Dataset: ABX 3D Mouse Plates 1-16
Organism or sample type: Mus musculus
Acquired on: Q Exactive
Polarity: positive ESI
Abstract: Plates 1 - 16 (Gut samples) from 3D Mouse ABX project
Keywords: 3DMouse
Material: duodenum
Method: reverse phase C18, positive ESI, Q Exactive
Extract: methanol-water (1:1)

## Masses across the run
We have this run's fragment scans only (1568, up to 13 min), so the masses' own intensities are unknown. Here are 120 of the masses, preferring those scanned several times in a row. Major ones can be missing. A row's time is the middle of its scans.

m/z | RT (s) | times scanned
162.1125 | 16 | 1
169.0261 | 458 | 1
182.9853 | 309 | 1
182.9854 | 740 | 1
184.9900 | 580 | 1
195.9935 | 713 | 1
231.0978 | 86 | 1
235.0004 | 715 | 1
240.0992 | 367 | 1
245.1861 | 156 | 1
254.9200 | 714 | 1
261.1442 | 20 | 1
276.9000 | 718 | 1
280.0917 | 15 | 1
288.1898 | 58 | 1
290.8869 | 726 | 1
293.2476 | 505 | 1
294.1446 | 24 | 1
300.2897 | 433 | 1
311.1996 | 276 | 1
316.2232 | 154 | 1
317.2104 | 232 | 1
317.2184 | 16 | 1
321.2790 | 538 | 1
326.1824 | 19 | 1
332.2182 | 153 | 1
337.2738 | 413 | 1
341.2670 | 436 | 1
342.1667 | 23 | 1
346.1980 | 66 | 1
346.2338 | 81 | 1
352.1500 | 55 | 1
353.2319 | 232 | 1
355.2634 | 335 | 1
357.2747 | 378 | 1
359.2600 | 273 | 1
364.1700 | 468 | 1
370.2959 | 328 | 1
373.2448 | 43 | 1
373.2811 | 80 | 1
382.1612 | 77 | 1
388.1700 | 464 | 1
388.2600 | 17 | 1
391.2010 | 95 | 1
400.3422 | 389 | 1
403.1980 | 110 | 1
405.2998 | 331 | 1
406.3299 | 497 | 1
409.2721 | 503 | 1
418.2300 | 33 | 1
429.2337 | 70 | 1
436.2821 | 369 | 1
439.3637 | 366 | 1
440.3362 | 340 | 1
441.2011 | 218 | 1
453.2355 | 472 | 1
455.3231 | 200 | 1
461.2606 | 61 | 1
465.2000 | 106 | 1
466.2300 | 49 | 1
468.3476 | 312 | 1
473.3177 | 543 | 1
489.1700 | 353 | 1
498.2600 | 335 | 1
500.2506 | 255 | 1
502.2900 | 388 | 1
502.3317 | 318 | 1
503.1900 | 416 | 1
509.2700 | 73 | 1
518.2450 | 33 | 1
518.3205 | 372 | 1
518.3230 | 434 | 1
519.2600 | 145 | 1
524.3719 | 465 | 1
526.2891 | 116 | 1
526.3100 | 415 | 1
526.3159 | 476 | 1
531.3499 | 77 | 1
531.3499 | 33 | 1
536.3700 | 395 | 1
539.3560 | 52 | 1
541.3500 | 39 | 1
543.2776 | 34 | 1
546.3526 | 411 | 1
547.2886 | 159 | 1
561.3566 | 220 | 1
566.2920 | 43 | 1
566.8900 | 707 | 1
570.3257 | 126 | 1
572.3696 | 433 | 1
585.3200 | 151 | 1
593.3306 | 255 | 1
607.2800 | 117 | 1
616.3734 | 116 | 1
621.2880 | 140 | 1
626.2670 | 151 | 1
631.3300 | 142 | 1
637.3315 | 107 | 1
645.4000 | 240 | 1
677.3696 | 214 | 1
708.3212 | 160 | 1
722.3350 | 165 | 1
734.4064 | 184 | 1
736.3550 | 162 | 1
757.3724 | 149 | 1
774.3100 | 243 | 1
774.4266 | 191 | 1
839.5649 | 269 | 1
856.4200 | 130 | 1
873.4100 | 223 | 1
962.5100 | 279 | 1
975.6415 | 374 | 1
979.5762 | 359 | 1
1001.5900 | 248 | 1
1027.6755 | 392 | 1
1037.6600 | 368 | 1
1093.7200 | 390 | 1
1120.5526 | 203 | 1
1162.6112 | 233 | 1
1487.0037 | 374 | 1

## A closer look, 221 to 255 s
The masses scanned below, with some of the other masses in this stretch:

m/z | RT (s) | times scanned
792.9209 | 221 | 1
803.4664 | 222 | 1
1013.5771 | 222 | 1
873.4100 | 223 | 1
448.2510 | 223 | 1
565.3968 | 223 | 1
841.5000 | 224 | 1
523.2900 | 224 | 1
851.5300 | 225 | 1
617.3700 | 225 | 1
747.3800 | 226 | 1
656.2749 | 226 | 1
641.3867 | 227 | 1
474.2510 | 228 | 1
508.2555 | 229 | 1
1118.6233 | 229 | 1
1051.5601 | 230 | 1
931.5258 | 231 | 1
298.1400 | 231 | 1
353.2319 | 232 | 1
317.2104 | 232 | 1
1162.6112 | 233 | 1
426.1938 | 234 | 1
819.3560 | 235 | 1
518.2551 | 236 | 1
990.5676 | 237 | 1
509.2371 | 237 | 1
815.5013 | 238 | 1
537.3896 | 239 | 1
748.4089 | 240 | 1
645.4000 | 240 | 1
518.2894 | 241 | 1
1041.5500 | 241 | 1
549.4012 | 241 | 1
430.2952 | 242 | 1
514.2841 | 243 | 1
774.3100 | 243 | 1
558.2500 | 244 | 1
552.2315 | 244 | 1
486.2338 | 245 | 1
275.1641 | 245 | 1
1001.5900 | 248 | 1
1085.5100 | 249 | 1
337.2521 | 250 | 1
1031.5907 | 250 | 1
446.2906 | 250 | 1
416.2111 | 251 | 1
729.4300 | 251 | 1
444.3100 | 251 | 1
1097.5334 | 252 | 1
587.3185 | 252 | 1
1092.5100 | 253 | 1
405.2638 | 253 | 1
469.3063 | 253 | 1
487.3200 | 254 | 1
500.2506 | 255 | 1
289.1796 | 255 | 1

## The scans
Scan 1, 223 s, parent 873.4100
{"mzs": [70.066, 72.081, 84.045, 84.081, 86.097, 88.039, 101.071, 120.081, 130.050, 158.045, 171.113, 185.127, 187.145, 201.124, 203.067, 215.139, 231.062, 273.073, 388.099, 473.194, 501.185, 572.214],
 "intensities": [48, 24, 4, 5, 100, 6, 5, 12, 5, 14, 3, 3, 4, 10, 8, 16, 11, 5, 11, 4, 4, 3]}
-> Ion formula probably C42H58N8NaO11+. This ion alone may not settle the call.
Peak formulas, by exact mass:
- 231.062: C8H11N2O6+
- 215.139: C10H19N2O3+
- 187.145: C9H19N2O2+
- 158.045: C6H8NO4+
- 130.050: C5H8NO3+
- 120.081: C8H10N+
- 101.071: C4H9N2O+
- 88.039: C3H6NO2+
- 86.097: C5H12N+
- 84.081: C5H10N+
- 84.045: C4H6NO+
- 72.081: C4H10N+
- 70.066: C4H8N+

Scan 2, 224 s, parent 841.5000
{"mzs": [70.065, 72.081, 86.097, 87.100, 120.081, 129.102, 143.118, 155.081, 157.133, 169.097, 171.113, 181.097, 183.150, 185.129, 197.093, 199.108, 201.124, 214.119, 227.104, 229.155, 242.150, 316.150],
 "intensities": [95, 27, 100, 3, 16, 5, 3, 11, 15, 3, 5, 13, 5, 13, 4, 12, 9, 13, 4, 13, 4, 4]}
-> Fragments with one fitting formula: 171.113 C8H15N2O2+, 120.081 C8H10N+, 86.097 C5H12N+, 72.081 C4H10N+, 70.065 C4H8N+.

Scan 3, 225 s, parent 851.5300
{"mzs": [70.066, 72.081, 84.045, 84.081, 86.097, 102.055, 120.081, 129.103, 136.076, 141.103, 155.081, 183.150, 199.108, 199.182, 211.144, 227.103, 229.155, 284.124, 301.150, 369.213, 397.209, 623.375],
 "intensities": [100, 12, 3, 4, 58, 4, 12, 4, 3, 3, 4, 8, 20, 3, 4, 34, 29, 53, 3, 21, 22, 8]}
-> Fragments with one fitting formula: 120.081 C8H10N+, 86.097 C5H12N+, 72.081 C4H10N+, 70.066 C4H8N+.

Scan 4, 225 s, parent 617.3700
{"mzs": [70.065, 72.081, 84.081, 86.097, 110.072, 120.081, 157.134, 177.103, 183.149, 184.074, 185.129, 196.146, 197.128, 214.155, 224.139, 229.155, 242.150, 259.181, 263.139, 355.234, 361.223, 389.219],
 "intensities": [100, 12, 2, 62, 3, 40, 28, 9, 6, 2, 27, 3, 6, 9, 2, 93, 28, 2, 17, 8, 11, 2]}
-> Candidate ion formulas, none certain: C36H49N4O5+, score 0.08. Fragments with one fitting formula: 157.134 C8H17N2O+, 120.081 C8H10N+, 86.097 C5H12N+, 72.081 C4H10N+, 70.065 C4H8N+.

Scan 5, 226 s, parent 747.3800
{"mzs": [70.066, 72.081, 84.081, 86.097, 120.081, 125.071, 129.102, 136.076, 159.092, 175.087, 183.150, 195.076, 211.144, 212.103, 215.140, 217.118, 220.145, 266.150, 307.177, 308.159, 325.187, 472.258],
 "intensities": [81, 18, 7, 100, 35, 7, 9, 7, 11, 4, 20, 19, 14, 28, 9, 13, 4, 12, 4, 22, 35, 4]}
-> Ion C38H51N8O8+, likely [M+H]+ of C38H50N8O8; structure open. Likely class: Polypeptides.
Peak formulas, by exact mass:
- 266.150: C13H20N3O3+
- 220.145: C12H18N3O+
- 217.118: C9H17N2O4+
- 215.140: C10H19N2O3+
- 212.103: C9H14N3O3+
- 211.144: C11H19N2O2+
- 195.076: C9H11N2O3+
- 183.150: C10H19N2O+
- 175.087: C10H11N2O+
- 159.092: C10H11N2+
- 136.076: C8H10NO+
- 125.071: C6H9N2O+
- 120.081: C8H10N+
- 86.097: C5H12N+
- 84.081: C5H10N+
- 72.081: C4H10N+
- 70.066: C4H8N+

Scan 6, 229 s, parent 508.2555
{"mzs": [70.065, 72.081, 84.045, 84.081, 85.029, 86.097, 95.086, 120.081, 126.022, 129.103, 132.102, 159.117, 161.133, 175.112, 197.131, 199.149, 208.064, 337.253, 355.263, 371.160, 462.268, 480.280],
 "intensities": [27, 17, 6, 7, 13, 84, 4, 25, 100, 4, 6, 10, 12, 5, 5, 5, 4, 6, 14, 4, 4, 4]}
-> Fragments with one fitting formula: 161.133 C12H17+, 159.117 C12H15+, 132.102 C6H14NO2+, 120.081 C8H10N+, 86.097 C5H12N+, 85.029 C4H5O2+, 84.081 C5H10N+, 84.045 C4H6NO+, 72.081 C4H10N+, 70.065 C4H8N+.

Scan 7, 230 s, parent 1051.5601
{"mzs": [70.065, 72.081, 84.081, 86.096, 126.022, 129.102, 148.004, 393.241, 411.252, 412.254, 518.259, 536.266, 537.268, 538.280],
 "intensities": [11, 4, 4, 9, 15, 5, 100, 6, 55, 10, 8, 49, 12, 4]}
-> Fragments with one fitting formula: 86.096 C5H12N+, 70.065 C4H8N+.

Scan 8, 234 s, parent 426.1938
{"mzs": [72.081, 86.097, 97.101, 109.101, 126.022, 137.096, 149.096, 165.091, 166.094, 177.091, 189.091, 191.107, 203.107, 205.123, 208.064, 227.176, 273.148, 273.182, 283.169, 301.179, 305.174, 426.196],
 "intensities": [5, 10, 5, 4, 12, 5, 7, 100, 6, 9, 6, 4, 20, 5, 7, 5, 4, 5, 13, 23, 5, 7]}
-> Ion C21H32NO6S+, likely [M+H]+ of C21H31NO6S; structure open.
Peak formulas, by exact mass:
- 426.196: C21H32NO6S+ (precursor)
- 305.174: C18H25O4+
- 301.179: C19H25O3+
- 283.169: C19H23O2+
- 273.148: C17H21O3+
- 208.064: C7H14NO4S+
- 205.123: C13H17O2+
- 203.107: C13H15O2+
- 191.107: C12H15O2+
- 189.091: C12H13O2+
- 177.091: C11H13O2+
- 165.091: C10H13O2+
- 149.096: C10H13O+
- 137.096: C9H13O+
- 126.022: C2H8NO3S+
- 97.101: C7H13+
- 86.097: C5H12N+
- 72.081: C4H10N+

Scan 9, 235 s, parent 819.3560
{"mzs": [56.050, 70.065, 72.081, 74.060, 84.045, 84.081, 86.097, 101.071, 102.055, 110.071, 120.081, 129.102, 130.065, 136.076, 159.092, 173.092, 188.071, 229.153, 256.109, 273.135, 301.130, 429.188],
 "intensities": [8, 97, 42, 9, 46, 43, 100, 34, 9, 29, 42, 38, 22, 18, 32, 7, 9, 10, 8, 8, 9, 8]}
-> Fragments with one fitting formula: 173.092 C7H13N2O3+, 159.092 C10H11N2+, 136.076 C8H10NO+, 130.065 C9H8N+, 120.081 C8H10N+, 110.071 C5H8N3+, 102.055 C4H8NO2+, 101.071 C4H9N2O+, 86.097 C5H12N+, 84.081 C5H10N+, 84.045 C4H6NO+, 74.060 C3H8NO+, 72.081 C4H10N+, 70.065 C4H8N+, 56.050 C3H6N+.

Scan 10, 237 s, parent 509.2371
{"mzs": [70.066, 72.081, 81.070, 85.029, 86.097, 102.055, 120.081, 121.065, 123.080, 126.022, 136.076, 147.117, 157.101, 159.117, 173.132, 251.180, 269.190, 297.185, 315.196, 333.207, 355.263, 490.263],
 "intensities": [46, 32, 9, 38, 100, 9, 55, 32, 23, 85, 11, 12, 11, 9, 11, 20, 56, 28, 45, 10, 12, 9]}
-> Fragments with one fitting formula: 173.132 C13H17+, 159.117 C12H15+, 157.101 C12H13+, 147.117 C11H15+, 136.076 C8H10NO+, 121.065 C8H9O+, 120.081 C8H10N+, 102.055 C4H8NO2+, 86.097 C5H12N+, 85.029 C4H5O2+, 81.070 C6H9+, 72.081 C4H10N+, 70.066 C4H8N+.

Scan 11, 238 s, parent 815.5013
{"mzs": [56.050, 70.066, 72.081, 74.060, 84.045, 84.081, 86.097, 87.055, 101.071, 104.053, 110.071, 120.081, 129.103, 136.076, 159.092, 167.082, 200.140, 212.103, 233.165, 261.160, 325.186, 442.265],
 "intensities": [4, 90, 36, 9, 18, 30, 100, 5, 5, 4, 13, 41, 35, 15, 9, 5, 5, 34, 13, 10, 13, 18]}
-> Fragments with one fitting formula: 159.092 C10H11N2+, 136.076 C8H10NO+, 120.081 C8H10N+, 110.071 C5H8N3+, 86.097 C5H12N+, 84.081 C5H10N+, 84.045 C4H6NO+, 74.060 C3H8NO+, 72.081 C4H10N+, 70.066 C4H8N+.

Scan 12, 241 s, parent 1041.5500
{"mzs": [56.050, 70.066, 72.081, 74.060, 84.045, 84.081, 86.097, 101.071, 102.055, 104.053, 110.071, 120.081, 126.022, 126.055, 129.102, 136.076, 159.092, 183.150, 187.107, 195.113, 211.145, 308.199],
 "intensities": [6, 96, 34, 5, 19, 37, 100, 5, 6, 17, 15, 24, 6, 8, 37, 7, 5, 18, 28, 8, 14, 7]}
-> Ion formula probably C52H73N12O11+.
Peak formulas, by exact mass:
- 211.145: C11H19N2O2+
- 195.113: C10H15N2O2+
- 187.107: C8H15N2O3+
- 183.150: C10H19N2O+
- 159.092: C10H11N2+
- 136.076: C8H10NO+
- 126.055: C6H8NO2+
- 120.081: C8H10N+
- 110.071: C5H8N3+
- 102.055: C4H8NO2+
- 101.071: C4H9N2O+
- 86.097: C5H12N+
- 84.081: C5H10N+
- 84.045: C4H6NO+
- 74.060: C3H8NO+
- 72.081: C4H10N+
- 70.066: C4H8N+
- 56.050: C3H6N+

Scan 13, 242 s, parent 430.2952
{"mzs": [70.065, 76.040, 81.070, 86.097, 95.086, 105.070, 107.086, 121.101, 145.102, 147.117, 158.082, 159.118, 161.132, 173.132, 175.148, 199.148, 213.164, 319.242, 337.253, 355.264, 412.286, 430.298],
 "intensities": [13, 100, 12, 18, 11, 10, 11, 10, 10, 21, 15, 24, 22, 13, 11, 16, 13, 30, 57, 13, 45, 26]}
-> Composition C26H40NO4+; not identified further. Likely class: Steroids and steroid derivatives.
Peak formulas, by exact mass:
- 430.298: C26H40NO4+ (precursor)
- 412.286: C26H38NO3+ (H2O lost)
- 355.264: C24H35O2+ (C2H5NO2 lost)
- 337.253: C24H33O+ (C2H7NO3 lost)
- 319.242: C24H31+
- 213.164: C16H21+
- 199.148: C15H19+
- 175.148: C13H19+
- 173.132: C13H17+
- 161.132: C12H17+
- 159.118: C12H15+
- 158.082: C7H12NO3+
- 147.117: C11H15+
- 145.102: C11H13+
- 121.101: C9H13+
- 107.086: C8H11+
- 105.070: C8H9+
- 95.086: C7H11+
- 86.097: C5H12N+
- 81.070: C6H9+
- 76.040: C2H6NO2+
- 70.065: C4H8N+

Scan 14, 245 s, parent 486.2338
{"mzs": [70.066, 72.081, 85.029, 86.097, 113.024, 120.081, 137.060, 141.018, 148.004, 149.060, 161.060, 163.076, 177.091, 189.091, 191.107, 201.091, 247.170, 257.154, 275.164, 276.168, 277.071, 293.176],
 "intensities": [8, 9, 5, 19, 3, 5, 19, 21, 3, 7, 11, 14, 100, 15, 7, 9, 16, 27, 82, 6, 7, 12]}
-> Ion C23H36NO10+, likely [M+NH4]+ of C23H32O10; structure open.
Peak formulas, by exact mass:
- 293.176: C17H25O4+
- 275.164: C17H23O3+
- 257.154: C17H21O2+
- 247.170: C16H23O2+
- 201.091: C13H13O2+
- 191.107: C12H15O2+
- 189.091: C12H13O2+
- 177.091: C11H13O2+
- 163.076: C10H11O2+
- 161.060: C10H9O2+
- 149.060: C9H9O2+
- 141.018: C6H5O4+
- 137.060: C8H9O2+
- 85.029: C4H5O2+

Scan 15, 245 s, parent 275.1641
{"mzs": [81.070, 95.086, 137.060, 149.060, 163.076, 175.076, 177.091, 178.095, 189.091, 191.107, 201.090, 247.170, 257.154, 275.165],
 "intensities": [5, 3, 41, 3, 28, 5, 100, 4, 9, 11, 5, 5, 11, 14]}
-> Composition C17H23O3+; not identified further.
Peak formulas, by exact mass:
- 275.165: C17H23O3+ (precursor)
- 257.154: C17H21O2+ (H2O lost)
- 247.170: C16H23O2+ (CO lost)
- 201.090: C13H13O2+ (C4H10O lost)
- 191.107: C12H15O2+ (C5H8O lost)
- 189.091: C12H13O2+ (C5H10O lost)
- 177.091: C11H13O2+ (C6H10O lost)
- 175.076: C11H11O2+
- 163.076: C10H11O2+
- 137.060: C8H9O2+
- 81.070: C6H9+

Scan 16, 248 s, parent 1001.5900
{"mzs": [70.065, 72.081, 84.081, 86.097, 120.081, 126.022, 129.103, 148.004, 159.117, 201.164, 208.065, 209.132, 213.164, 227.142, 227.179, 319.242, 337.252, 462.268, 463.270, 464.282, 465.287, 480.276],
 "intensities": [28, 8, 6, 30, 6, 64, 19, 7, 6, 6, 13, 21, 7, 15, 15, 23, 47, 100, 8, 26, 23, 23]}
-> Fragments with one fitting formula: 159.117 C12H15+, 120.081 C8H10N+, 86.097 C5H12N+, 84.081 C5H10N+, 72.081 C4H10N+, 70.065 C4H8N+.

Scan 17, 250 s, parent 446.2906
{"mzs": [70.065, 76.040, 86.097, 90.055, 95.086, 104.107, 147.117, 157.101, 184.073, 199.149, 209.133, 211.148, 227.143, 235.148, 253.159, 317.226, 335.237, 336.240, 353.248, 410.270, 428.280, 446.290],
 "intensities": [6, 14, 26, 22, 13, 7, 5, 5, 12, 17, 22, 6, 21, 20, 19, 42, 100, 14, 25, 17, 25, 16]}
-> Composition C26H40NO5+; not identified further. Likely class: Steroids and steroid derivatives.
Peak formulas, by exact mass:
- 446.290: C26H40NO5+ (precursor)
- 428.280: C26H38NO4+ (H2O lost)
- 410.270: C26H36NO3+ (2 H2O lost)
- 353.248: C24H33O2+ (C2H7NO3 lost)
- 335.237: C24H31O+
- 317.226: C24H29+
- 253.159: C18H21O+
- 235.148: C18H19+
- 227.143: C16H19O+
- 211.148: C16H19+
- 209.133: C16H17+
- 199.149: C15H19+
- 157.101: C12H13+
- 147.117: C11H15+
- 104.107: C5H14NO+
- 95.086: C7H11+
- 90.055: C3H8NO2+
- 86.097: C5H12N+
- 76.040: C2H6NO2+
- 70.065: C4H8N+

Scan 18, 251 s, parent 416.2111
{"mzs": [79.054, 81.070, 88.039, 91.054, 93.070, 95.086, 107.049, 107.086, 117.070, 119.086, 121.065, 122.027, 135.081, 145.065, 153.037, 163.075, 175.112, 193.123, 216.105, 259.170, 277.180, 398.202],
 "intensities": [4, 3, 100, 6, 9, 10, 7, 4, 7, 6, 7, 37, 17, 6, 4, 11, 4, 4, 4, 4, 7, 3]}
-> Ion C20H34NO6S+, likely [M+H]+ of C20H33NO6S; structure open.
Peak formulas, by exact mass:
- 277.180: C17H25O3+
- 193.123: C12H17O2+
- 163.075: C10H11O2+
- 153.037: C8H9OS+
- 145.065: C10H9O+
- 135.081: C9H11O+
- 122.027: C3H8NO2S+
- 121.065: C8H9O+
- 119.086: C9H11+
- 117.070: C9H9+
- 107.086: C8H11+
- 107.049: C7H7O+
- 95.086: C7H11+
- 93.070: C7H9+
- 91.054: C7H7+
- 88.039: C3H6NO2+

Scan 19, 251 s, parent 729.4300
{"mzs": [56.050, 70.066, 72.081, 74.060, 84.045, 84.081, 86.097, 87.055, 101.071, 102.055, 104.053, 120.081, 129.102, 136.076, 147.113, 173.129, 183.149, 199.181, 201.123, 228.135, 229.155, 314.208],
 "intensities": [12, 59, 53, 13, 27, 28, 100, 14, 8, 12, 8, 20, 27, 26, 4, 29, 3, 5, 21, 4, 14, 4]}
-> Fragments with one fitting formula: 173.129 C8H17N2O2+, 136.076 C8H10NO+, 120.081 C8H10N+, 102.055 C4H8NO2+, 101.071 C4H9N2O+, 87.055 C3H7N2O+, 86.097 C5H12N+, 84.081 C5H10N+, 84.045 C4H6NO+, 74.060 C3H8NO+, 72.081 C4H10N+, 70.066 C4H8N+, 56.050 C3H6N+.

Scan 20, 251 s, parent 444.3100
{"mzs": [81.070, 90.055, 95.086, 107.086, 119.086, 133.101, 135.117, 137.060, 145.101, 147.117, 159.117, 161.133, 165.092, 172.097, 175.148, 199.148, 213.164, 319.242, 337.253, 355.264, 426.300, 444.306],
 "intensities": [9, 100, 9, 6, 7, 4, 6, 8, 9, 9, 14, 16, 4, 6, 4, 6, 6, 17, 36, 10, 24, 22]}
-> Ion C27H42NO4+, likely [M+H-2H2O]+ of C27H45NO6; structure open.
Peak formulas, by exact mass:
- 426.300: C27H40NO3+ (H2O lost)
- 355.264: C24H35O2+ (C3H7NO2 lost)
- 337.253: C24H33O+
- 319.242: C24H31+
- 213.164: C16H21+
- 199.148: C15H19+
- 172.097: C8H14NO3+
- 161.133: C12H17+
- 159.117: C12H15+
- 147.117: C11H15+
- 145.101: C11H13+
- 137.060: C8H9O2+
- 135.117: C10H15+
- 119.086: C9H11+
- 107.086: C8H11+
- 95.086: C7H11+
- 90.055: C3H8NO2+
- 81.070: C6H9+
Possible structures for C27H45NO6 [M+H-2H2O]+ (probability):
- Ala-aMCA, CC(NC(=O)CCC(C)C1CCC2C3C(O)C(O)C4CC(O)CCC4(C)C3CCC12C)C(=O)O (in silico), p=0.22
- other, p=0.78

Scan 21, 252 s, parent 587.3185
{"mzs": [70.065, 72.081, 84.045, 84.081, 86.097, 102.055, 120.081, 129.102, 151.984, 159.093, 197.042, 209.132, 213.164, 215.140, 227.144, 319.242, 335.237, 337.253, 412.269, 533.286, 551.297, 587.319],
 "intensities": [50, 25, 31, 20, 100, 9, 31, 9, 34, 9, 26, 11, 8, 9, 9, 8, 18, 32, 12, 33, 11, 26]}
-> Candidate ion formulas, none certain: C29H51N2O6S2+, score 0.44. Mass differences fit 2 H2O to 551.297, 3 H2O to 533.286. Fragments with one fitting formula: 120.081 C8H10N+, 102.055 C4H8NO2+, 86.097 C5H12N+, 84.081 C5H10N+, 84.045 C4H6NO+, 72.081 C4H10N+, 70.065 C4H8N+.

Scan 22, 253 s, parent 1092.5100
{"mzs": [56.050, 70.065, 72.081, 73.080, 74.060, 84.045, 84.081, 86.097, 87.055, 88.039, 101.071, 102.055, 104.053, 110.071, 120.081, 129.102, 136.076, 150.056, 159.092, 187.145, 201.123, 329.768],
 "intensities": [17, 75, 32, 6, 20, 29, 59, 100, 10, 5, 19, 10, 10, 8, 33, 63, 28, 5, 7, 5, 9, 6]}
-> Fragments with one fitting formula: 159.092 C10H11N2+, 136.076 C8H10NO+, 120.081 C8H10N+, 110.071 C5H8N3+, 102.055 C4H8NO2+, 101.071 C4H9N2O+, 87.055 C3H7N2O+, 86.097 C5H12N+, 84.081 C5H10N+, 84.045 C4H6NO+, 74.060 C3H8NO+, 72.081 C4H10N+, 70.065 C4H8N+, 56.050 C3H6N+.

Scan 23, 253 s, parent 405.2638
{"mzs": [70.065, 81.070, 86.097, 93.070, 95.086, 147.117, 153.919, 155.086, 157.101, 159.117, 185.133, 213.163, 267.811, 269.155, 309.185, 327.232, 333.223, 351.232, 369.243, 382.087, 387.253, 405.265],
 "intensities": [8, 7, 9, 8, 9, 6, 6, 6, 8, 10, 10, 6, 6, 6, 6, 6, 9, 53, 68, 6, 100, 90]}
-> Ion C24H37O5+, likely [M+H]+ of C24H36O5; structure open. Likely class: Steroids and steroid derivatives.
Peak formulas, by exact mass:
- 405.265: C24H37O5+ (precursor)
- 387.253: C24H35O4+ (H2O lost)
- 369.243: C24H33O3+ (2 H2O lost)
- 351.232: C24H31O2+ (3 H2O lost)
- 333.223: C24H29O+
- 327.232: C22H31O2+ (C2H6O3 lost)
- 309.185: C21H25O2+
- 213.163: C16H21+
- 185.133: C14H17+
- 159.117: C12H15+
- 157.101: C12H13+
- 155.086: C12H11+
- 147.117: C11H15+
- 95.086: C7H11+
- 93.070: C7H9+
- 81.070: C6H9+
Possible structures for C24H36O5 [M+H]+ (probability):
- 3alpha,12alpha-Dihydroxy-6-oxo-5beta-chol-7-en-24-oic Acid, CC(CCC(=O)O)C1CCC2C3=CC(=O)C4CC(O)CCC4(C)C3CC(O)C21C, p=0.24
- 2beta,3beta-Dihydroxy-6-oxo-5alpha-chol-7-en-24-oic acid, CC(CCC(=O)O)C1CCC2C3=CC(=O)C4CC(O)C(O)CC4(C)C3CCC21C, p=0.13
- 6,7-diketolithocholic acid, CC(CCC(=O)O)C1CCC2C3C(=O)C(=O)C4CC(O)CCC4(C)C3CCC12C, p=0.11
- CC(CCC(=O)O)C1CCC2C3C(=CC(=O)C12C)C1(C)CCC(O)CC1CC3O, p=0.08
- 3alpha,11-Dihydroxy-12-oxo-5beta-chol-9(11)-en-24-oic Acid, CC(CCC(=O)O)C1CCC2C3CCC4CC(O)CCC4(C)C3=C(O)C(=O)C12C, p=0.06
- other, p=0.38

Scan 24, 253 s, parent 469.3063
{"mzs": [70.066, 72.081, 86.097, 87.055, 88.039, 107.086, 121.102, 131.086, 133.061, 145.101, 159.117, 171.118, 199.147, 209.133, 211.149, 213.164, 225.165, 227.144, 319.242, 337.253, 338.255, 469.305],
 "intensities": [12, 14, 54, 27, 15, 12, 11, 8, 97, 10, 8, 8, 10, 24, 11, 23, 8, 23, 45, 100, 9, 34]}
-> Ion C28H41N2O4+, likely [M+H-2H2O]+ of C28H44N2O6; structure open. Likely class: Steroids and steroid derivatives.
Peak formulas, by exact mass:
- 469.305: C28H41N2O4+ (precursor)
- 337.253: C24H33O+
- 319.242: C24H31+
- 227.144: C16H19O+
- 213.164: C16H21+
- 211.149: C16H19+
- 209.133: C16H17+
- 199.147: C15H19+
- 171.118: C13H15+
- 159.117: C12H15+
- 145.101: C11H13+
- 133.061: C4H9N2O3+
- 131.086: C10H11+
- 121.102: C9H13+
- 107.086: C8H11+
- 88.039: C3H6NO2+
- 87.055: C3H7N2O+
- 86.097: C5H12N+
- 72.081: C4H10N+
- 70.066: C4H8N+

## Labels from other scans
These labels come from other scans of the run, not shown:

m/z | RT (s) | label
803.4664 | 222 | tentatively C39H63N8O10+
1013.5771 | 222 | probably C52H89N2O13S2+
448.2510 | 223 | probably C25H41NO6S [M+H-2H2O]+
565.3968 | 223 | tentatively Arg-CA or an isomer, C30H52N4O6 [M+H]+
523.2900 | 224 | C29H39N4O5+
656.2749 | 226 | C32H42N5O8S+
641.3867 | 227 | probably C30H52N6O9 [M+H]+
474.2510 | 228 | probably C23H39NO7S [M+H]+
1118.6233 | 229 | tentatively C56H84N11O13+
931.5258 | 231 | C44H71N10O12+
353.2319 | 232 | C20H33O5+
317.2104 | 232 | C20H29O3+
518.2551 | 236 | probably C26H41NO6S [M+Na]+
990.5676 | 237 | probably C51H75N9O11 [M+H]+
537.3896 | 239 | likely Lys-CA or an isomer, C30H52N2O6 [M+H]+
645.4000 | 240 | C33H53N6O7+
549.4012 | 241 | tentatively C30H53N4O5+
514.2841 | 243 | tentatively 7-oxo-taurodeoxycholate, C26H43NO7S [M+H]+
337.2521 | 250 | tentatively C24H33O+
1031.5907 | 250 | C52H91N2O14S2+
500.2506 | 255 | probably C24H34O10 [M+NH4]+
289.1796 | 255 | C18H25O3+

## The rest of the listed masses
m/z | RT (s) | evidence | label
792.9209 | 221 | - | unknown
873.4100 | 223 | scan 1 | tentatively C42H58N8NaO11+
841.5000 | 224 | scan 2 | unknown
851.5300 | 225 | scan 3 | unknown
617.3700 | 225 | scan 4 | unknown
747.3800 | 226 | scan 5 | probably C38H50N8O8 [M+H]+
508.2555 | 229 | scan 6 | unknown
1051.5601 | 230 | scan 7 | unknown
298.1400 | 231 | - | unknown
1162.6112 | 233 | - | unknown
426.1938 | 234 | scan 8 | probably C21H31NO6S [M+H]+
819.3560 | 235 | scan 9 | unknown
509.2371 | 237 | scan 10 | unknown
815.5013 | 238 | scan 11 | unknown
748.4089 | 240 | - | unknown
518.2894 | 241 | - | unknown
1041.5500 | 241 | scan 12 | tentatively C52H73N12O11+
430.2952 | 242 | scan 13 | C26H40NO4+
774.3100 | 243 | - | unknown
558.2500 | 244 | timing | probably [M+2Na-H]+ of the molecule that gives 514.2841 (tentatively 7-oxo-taurodeoxycholate)
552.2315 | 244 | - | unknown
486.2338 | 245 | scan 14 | probably C23H32O10 [M+NH4]+
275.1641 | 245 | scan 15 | C17H23O3+
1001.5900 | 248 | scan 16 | unknown
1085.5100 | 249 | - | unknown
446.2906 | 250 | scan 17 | C26H40NO5+
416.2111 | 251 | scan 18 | probably C20H33NO6S [M+H]+
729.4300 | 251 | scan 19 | unknown
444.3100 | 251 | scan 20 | probably C27H45NO6 [M+H-2H2O]+
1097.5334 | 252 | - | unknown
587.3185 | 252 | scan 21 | unknown
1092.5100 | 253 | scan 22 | unknown
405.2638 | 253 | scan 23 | probably C24H36O5 [M+H]+
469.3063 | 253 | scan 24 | probably C28H44N2O6 [M+H-2H2O]+
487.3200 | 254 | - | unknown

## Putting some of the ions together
- At 243 s, 2 masses probably come from one molecule, tentatively 7-oxo-taurodeoxycholate (C26H43NO7S): 514.2841 [M+H]+ and 558.2500 [M+2Na-H]+.